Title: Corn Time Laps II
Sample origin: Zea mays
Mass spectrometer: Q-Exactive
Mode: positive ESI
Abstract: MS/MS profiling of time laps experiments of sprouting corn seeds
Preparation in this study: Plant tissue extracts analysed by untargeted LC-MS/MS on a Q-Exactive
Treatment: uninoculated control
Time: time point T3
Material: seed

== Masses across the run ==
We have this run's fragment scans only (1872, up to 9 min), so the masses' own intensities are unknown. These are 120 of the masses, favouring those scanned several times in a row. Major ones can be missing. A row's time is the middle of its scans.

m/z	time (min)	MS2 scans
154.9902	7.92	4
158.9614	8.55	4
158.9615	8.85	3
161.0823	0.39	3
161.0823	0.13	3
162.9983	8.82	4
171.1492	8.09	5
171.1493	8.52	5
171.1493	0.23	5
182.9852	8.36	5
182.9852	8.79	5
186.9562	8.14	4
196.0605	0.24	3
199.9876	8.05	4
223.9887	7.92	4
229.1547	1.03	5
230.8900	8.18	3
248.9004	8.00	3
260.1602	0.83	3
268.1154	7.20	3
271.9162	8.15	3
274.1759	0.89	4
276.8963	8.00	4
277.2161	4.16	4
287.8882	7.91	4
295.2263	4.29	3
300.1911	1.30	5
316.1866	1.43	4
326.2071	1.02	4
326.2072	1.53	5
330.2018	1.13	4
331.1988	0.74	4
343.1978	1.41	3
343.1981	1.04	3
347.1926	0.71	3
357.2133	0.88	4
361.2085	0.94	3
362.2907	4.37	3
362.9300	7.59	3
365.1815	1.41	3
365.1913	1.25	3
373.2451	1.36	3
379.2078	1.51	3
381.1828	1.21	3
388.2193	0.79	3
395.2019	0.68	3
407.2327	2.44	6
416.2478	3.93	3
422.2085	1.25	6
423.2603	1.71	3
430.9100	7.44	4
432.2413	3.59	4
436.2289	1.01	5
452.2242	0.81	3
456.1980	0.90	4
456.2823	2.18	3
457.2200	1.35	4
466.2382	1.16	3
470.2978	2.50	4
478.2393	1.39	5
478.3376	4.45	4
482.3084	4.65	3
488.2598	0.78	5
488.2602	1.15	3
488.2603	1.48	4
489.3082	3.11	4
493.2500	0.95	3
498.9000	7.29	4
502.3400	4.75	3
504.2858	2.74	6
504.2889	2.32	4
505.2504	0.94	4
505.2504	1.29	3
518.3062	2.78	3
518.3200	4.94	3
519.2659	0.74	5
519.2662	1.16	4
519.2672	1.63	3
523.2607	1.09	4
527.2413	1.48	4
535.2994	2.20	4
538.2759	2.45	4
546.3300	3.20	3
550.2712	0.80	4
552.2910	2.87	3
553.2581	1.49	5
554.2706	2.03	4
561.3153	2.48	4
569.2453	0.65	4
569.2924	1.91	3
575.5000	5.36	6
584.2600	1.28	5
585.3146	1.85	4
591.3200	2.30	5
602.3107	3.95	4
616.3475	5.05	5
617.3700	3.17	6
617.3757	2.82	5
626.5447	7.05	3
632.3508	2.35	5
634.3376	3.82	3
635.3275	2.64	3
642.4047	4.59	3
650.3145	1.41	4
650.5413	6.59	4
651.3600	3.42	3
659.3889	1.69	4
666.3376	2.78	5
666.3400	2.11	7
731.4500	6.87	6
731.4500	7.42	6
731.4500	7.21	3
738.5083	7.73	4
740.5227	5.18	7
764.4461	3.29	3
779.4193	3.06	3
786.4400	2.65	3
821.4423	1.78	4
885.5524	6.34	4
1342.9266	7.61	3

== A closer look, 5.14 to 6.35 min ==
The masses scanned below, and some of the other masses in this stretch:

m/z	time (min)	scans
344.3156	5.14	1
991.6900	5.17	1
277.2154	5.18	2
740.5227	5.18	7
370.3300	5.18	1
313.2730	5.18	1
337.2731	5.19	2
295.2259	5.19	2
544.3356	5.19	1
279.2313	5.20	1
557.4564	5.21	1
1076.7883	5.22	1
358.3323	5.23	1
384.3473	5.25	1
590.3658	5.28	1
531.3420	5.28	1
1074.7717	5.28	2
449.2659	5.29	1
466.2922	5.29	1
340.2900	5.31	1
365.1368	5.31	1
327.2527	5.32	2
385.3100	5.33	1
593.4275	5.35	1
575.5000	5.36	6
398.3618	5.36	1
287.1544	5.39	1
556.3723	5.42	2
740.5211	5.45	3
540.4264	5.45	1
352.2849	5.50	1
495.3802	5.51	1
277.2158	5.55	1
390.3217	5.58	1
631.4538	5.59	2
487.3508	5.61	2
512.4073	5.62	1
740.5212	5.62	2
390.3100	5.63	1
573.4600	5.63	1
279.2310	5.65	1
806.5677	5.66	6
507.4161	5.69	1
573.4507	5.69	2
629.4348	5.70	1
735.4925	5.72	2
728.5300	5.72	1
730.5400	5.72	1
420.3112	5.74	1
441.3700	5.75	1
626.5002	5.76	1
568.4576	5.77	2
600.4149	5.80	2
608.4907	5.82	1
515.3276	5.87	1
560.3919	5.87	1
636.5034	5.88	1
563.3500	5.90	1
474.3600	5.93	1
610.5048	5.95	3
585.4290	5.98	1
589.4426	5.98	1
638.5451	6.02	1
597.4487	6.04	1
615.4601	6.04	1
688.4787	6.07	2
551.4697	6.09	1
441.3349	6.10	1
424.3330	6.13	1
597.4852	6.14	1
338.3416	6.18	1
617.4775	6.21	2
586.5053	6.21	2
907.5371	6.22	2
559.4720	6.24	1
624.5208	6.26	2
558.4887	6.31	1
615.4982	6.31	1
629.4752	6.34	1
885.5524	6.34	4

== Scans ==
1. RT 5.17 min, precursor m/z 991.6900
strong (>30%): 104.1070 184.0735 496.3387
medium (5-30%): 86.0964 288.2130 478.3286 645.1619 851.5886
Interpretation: Fragments with one fitting formula: 104.1070 C5H14NO+, 86.0964 C5H12N+.

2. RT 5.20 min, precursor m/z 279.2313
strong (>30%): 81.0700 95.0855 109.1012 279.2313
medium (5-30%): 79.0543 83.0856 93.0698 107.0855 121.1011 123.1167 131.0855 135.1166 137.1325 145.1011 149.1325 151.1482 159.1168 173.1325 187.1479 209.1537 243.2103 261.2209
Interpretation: [M+H]+ of FA 18:3, C18H30O2; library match, given at the level the spectrum supports.

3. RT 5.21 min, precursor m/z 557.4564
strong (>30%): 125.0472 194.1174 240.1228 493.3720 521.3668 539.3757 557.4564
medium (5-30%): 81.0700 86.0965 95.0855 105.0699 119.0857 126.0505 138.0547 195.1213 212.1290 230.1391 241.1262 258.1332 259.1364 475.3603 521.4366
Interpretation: Comes out with scan 2, and the two masses fit one molecule, C18H30O2, as [M+H]+ there and [2M+H]+ here. Without that clue: Precursor loses 2 H2O to 521.4366. Fragments with one fitting formula: 119.0857 C9H11+, 105.0699 C8H9+, 95.0855 C7H11+, 86.0965 C5H12N+, 81.0700 C6H9+.

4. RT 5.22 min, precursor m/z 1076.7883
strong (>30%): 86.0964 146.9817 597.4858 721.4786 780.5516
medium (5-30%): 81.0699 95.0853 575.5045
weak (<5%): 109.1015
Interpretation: Fragments with one fitting formula: 95.0853 C7H11+, 86.0964 C5H12N+, 81.0699 C6H9+.

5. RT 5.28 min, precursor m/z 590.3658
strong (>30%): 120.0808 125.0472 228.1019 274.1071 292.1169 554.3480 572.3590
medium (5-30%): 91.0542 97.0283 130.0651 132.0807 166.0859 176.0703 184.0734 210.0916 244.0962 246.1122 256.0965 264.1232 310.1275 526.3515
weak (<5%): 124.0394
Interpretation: Precursor loses 2 H2O to 554.3480, CH2O2 + H2O to 526.3515. Fragment formulas: 572.3590 C33H50NO7+, 554.3480 C33H48NO6+, 292.1169 C15H18NO5+, 274.1071 C15H16NO4+, 228.1019 C14H14NO2+, 120.0808 C8H10N+. Best ion formula, uncertain: C33H52NO8+.

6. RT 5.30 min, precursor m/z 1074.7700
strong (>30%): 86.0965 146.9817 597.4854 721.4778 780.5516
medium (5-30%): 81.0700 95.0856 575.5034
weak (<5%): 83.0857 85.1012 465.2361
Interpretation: Ion C58H108NO16+, likely [2M+NH4]+ of C29H52O8; structure open. This ion alone may not settle the call.

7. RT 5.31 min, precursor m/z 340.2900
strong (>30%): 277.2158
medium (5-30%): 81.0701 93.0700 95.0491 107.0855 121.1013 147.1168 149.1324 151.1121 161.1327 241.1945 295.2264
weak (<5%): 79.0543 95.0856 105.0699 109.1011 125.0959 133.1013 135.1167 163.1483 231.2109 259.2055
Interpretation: Fragments with one fitting formula: 121.1013 C9H13+, 107.0855 C8H11+, 93.0700 C7H9+, 81.0701 C6H9+.

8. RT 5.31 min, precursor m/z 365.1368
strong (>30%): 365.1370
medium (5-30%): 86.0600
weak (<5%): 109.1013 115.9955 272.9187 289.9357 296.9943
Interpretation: Best ion formula, uncertain: C20H22NaO5+. This ion alone may not settle the call.

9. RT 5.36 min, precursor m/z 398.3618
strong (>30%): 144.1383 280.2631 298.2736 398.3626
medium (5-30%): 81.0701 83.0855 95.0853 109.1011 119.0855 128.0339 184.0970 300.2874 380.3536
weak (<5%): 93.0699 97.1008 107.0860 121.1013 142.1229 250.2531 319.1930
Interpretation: Probably Cer 24:1;O2, C24H47NO3, as [M+H]+.

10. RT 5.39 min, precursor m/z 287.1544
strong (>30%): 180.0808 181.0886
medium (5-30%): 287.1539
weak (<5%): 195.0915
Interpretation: Ion C20H19N2+, likely [M+H]+ of C20H18N2; structure open.

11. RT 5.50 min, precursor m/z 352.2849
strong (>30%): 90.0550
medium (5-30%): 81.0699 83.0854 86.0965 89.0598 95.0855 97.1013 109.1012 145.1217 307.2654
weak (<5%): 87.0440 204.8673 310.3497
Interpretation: Assigned ions: 95.0855 C7H11+, 90.0550 C3H8NO2+. Tentatively the lipid FA 18:2 amide of alanine (C21H37NO3, [M+H]+).

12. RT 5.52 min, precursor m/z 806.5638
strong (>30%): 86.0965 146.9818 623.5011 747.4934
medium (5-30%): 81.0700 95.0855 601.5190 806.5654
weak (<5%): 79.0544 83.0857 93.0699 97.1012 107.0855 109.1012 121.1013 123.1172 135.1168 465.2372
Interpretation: Precursor loses C3H9N to 747.4934. Assigned ions: 747.4934 C41H73NaO8P+, 146.9818 C2H5NaO4P+, 109.1012 C8H13+, 95.0855 C7H11+, 86.0965 C5H12N+, 81.0700 C6H9+. Ion C44H82NNaO8P+, likely [M+Na]+ of C44H82NO8P; structure open.

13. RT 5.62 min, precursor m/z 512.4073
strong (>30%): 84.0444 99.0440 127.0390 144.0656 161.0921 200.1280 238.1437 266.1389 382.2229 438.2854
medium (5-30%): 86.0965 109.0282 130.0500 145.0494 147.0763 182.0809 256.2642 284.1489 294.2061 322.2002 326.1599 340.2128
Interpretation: Fragments with one fitting formula: 144.0656 C6H10NO3+, 130.0500 C5H8NO3+, 86.0965 C5H12N+, 84.0444 C4H6NO+.

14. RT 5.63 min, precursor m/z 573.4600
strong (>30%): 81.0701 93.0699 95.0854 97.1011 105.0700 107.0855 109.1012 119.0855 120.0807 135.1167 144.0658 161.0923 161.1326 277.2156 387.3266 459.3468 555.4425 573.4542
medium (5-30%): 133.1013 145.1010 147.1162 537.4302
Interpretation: Fragments with one fitting formula: 144.0658 C6H10NO3+, 135.1167 C10H15+, 120.0807 C8H10N+, 95.0854 C7H11+, 81.0701 C6H9+.

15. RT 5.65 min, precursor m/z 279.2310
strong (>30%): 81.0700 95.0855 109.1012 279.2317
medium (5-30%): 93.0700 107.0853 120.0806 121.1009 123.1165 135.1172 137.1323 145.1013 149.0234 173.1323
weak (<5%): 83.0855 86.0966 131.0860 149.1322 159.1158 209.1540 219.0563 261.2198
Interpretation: Peaks explained: 109.1012 C8H13+, 95.0855 C7H11+, 81.0700 C6H9+. Probably FA 18:3, C18H30O2, as [M+H]+.

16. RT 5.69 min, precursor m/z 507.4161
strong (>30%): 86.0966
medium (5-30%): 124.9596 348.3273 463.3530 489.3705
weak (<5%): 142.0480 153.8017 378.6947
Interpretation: Fragments: 463.3530 C27H47N2O4+, 348.3273 C23H42NO+, 86.0966 C5H12N+. Ion C30H55N2O4+, likely [M+H]+ of C30H54N2O4; structure open.

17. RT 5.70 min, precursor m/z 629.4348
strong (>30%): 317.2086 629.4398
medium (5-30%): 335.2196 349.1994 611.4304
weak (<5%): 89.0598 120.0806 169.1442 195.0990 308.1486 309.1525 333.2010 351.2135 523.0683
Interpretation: Ion C36H62NaO7+, likely [M+Na]+ of C36H62O7; structure open.

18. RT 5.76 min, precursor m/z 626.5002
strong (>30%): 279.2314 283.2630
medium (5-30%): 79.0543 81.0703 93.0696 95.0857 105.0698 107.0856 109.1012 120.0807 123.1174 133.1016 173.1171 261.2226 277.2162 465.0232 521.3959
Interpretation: Best ion formula, uncertain: C36H68NO7+. This ion alone may not settle the call.

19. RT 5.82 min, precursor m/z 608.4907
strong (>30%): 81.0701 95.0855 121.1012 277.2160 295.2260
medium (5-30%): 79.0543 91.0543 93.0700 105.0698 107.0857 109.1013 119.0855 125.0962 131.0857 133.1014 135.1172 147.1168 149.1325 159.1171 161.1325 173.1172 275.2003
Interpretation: Best ion formula, uncertain: C36H66NO6+.

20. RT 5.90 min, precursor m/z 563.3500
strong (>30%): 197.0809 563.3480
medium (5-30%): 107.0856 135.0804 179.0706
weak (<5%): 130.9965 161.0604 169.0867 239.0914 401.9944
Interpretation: Fragments with one fitting formula: 107.0856 C8H11+. Ranked ion formulas (unconfirmed): C32H52O6P+, score 0.35.

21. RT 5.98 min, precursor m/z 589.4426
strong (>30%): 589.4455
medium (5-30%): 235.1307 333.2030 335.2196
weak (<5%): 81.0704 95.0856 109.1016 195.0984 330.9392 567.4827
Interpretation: Assigned ions: 333.2030 C18H30NaO4+, 235.1307 C12H20NaO3+, 195.0984 C9H16NaO3+, 109.1016 C8H13+, 95.0856 C7H11+, 81.0704 C6H9+. Ion C34H62NaO6+, likely [M+Na]+ of C34H62O6; structure open.

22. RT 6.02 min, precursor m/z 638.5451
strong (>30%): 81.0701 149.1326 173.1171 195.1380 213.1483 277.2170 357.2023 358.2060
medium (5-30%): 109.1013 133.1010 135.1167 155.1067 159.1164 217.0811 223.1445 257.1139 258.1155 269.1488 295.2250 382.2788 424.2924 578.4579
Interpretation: Fragments with one fitting formula: 159.1164 C12H15+, 149.1326 C11H17+, 135.1167 C10H15+, 109.1013 C8H13+, 81.0701 C6H9+.

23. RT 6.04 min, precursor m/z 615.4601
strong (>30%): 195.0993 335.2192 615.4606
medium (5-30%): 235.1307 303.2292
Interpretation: Best ion formula, uncertain: C36H64NaO6+.

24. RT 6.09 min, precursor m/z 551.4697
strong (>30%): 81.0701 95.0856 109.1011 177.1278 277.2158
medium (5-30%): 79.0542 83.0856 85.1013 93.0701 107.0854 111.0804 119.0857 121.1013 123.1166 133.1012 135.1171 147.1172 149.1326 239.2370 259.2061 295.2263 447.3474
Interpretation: Best ion formula, uncertain: C34H63O5+.

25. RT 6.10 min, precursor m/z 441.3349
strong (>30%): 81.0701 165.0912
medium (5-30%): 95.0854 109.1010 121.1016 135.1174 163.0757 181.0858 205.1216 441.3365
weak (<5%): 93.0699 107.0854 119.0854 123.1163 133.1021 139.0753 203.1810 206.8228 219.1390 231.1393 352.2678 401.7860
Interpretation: Ion C29H45O3+, likely [M+H]+ of C29H44O3; structure open.
Candidates for C29H44O3 [M+H]+, with the chance of each:
41% Vatiquinone, CC(C)=CCCC(C)=CCCC(C)=CCCC(C)(O)CCC1=C(C)C(=O)C(C)=C(C)C1=O
13% 13'-hydroxy-alpha-tocotrienol, CC(=CCCC(C)=CCCC(C)=CCCC1(C)CCc2c(C)c(O)c(C)c(C)c2O1)CO
6% CC(C)=CCCC(C)=CCCC(C)=CCCC1(C)CCc2c(CO)c(O)c(C)c(C)c2O1
40% something else

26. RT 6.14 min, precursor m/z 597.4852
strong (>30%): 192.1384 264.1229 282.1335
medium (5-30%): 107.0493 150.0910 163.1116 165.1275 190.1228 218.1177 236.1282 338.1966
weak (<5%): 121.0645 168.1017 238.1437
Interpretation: Best ion formula, uncertain: C34H65N2O6+. This ion alone may not settle the call.

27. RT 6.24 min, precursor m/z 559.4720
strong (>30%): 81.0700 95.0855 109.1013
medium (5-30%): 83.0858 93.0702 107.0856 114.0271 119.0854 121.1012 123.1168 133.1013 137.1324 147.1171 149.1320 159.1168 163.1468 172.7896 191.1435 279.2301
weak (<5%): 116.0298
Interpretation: Ion formula C36H63O4+; adduct and structure open. A better scan would help confirm this.

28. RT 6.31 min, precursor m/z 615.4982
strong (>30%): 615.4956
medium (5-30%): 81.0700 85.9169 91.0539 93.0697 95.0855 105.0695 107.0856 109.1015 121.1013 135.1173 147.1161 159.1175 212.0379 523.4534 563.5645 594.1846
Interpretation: Best ion formula, uncertain: C39H67O5+.

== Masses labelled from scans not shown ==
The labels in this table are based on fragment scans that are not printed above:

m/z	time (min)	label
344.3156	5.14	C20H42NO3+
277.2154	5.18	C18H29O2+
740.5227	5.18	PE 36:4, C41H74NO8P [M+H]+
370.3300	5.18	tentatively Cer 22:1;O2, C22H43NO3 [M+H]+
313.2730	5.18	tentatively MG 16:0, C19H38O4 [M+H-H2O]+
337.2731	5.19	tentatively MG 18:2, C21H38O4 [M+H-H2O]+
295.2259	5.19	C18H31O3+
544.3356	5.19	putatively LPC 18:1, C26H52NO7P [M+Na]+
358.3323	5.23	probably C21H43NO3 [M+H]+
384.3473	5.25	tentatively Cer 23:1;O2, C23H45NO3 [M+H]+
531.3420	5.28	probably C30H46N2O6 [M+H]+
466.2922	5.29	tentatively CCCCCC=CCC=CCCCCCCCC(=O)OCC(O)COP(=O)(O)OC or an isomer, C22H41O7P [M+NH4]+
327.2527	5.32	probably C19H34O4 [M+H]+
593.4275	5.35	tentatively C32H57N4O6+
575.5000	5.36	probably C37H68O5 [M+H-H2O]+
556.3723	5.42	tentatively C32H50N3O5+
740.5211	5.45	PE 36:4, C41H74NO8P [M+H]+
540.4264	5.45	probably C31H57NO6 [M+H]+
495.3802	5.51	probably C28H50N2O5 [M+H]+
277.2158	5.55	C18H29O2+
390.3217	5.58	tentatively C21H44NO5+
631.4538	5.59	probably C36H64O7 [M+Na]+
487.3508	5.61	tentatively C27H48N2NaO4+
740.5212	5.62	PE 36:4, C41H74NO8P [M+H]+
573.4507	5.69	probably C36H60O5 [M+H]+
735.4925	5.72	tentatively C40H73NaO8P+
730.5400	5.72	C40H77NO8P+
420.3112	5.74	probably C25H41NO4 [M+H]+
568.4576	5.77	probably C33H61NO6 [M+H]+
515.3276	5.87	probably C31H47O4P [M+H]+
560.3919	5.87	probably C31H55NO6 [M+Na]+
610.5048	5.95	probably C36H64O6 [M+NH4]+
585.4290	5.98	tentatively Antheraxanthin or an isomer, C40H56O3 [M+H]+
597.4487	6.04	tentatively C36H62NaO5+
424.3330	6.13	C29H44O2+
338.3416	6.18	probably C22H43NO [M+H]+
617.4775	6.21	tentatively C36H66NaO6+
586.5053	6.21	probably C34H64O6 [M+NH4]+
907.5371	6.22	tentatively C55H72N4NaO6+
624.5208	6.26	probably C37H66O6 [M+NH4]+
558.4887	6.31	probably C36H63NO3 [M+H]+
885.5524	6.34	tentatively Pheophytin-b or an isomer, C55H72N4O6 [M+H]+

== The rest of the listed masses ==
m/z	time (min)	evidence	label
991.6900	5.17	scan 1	unknown
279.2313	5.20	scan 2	putatively FA 18:3, C18H30O2 [M+H]+
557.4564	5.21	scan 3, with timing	probably [2M+H]+ of the molecule that gives 279.2313 (putatively FA 18:3)
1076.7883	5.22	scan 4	unknown
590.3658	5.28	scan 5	tentatively C33H52NO8+
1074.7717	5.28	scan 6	probably C29H52O8 [2M+NH4]+
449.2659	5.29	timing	probably [M+H]+ of the molecule that gives 466.2922 (tentatively CCCCCC=CCC=CCCCCCCCC(=O)OCC(O)COP(=O)(O)OC or an isomer)
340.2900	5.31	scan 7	unknown
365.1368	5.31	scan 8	tentatively C20H22NaO5+
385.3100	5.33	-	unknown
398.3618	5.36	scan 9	likely Cer 24:1;O2, C24H47NO3 [M+H]+
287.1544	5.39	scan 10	probably C20H18N2 [M+H]+
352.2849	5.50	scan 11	tentatively FA 18:2 amide of alanine, C21H37NO3 [M+H]+
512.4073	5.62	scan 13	unknown
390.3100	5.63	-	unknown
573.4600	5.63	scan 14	unknown
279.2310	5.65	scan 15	likely FA 18:3, C18H30O2 [M+H]+
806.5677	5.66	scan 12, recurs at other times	probably C44H82NO8P [M+Na]+ (perhaps background, or a peak's tail)
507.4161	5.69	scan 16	probably C30H54N2O4 [M+H]+
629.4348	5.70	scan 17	probably C36H62O7 [M+Na]+
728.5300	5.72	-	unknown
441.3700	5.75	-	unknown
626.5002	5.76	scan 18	tentatively C36H68NO7+
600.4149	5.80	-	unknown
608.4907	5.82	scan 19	tentatively C36H66NO6+
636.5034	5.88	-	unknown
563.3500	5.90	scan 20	unknown
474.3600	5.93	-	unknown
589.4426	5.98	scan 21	probably C34H62O6 [M+Na]+
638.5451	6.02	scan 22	unknown
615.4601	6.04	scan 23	tentatively C36H64NaO6+
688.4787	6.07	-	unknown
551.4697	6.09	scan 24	tentatively C34H63O5+
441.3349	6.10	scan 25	probably C29H44O3 [M+H]+
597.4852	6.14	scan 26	tentatively C34H65N2O6+
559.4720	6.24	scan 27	probably C36H63O4+
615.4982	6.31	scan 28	tentatively C39H67O5+
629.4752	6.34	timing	probably [M+Na]+ of the molecule that gives 624.5208 (C37H66O6)

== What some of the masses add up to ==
- At 5.20 min, 2 masses probably come from one molecule, putatively FA 18:3 (C18H30O2): 279.2313 [M+H]+ and 557.4564 [2M+H]+.
- At 5.29 min, 2 masses probably come from one molecule, tentatively CCCCCC=CCC=CCCCCCCCC(=O)OCC(O)COP(=O)(O)OC or an isomer (C22H41O7P): 466.2922 [M+NH4]+ and 449.2659 [M+H]+.
- At 6.26 min, 2 masses probably come from one molecule, C37H66O6: 624.5208 [M+NH4]+ and 629.4752 [M+Na]+.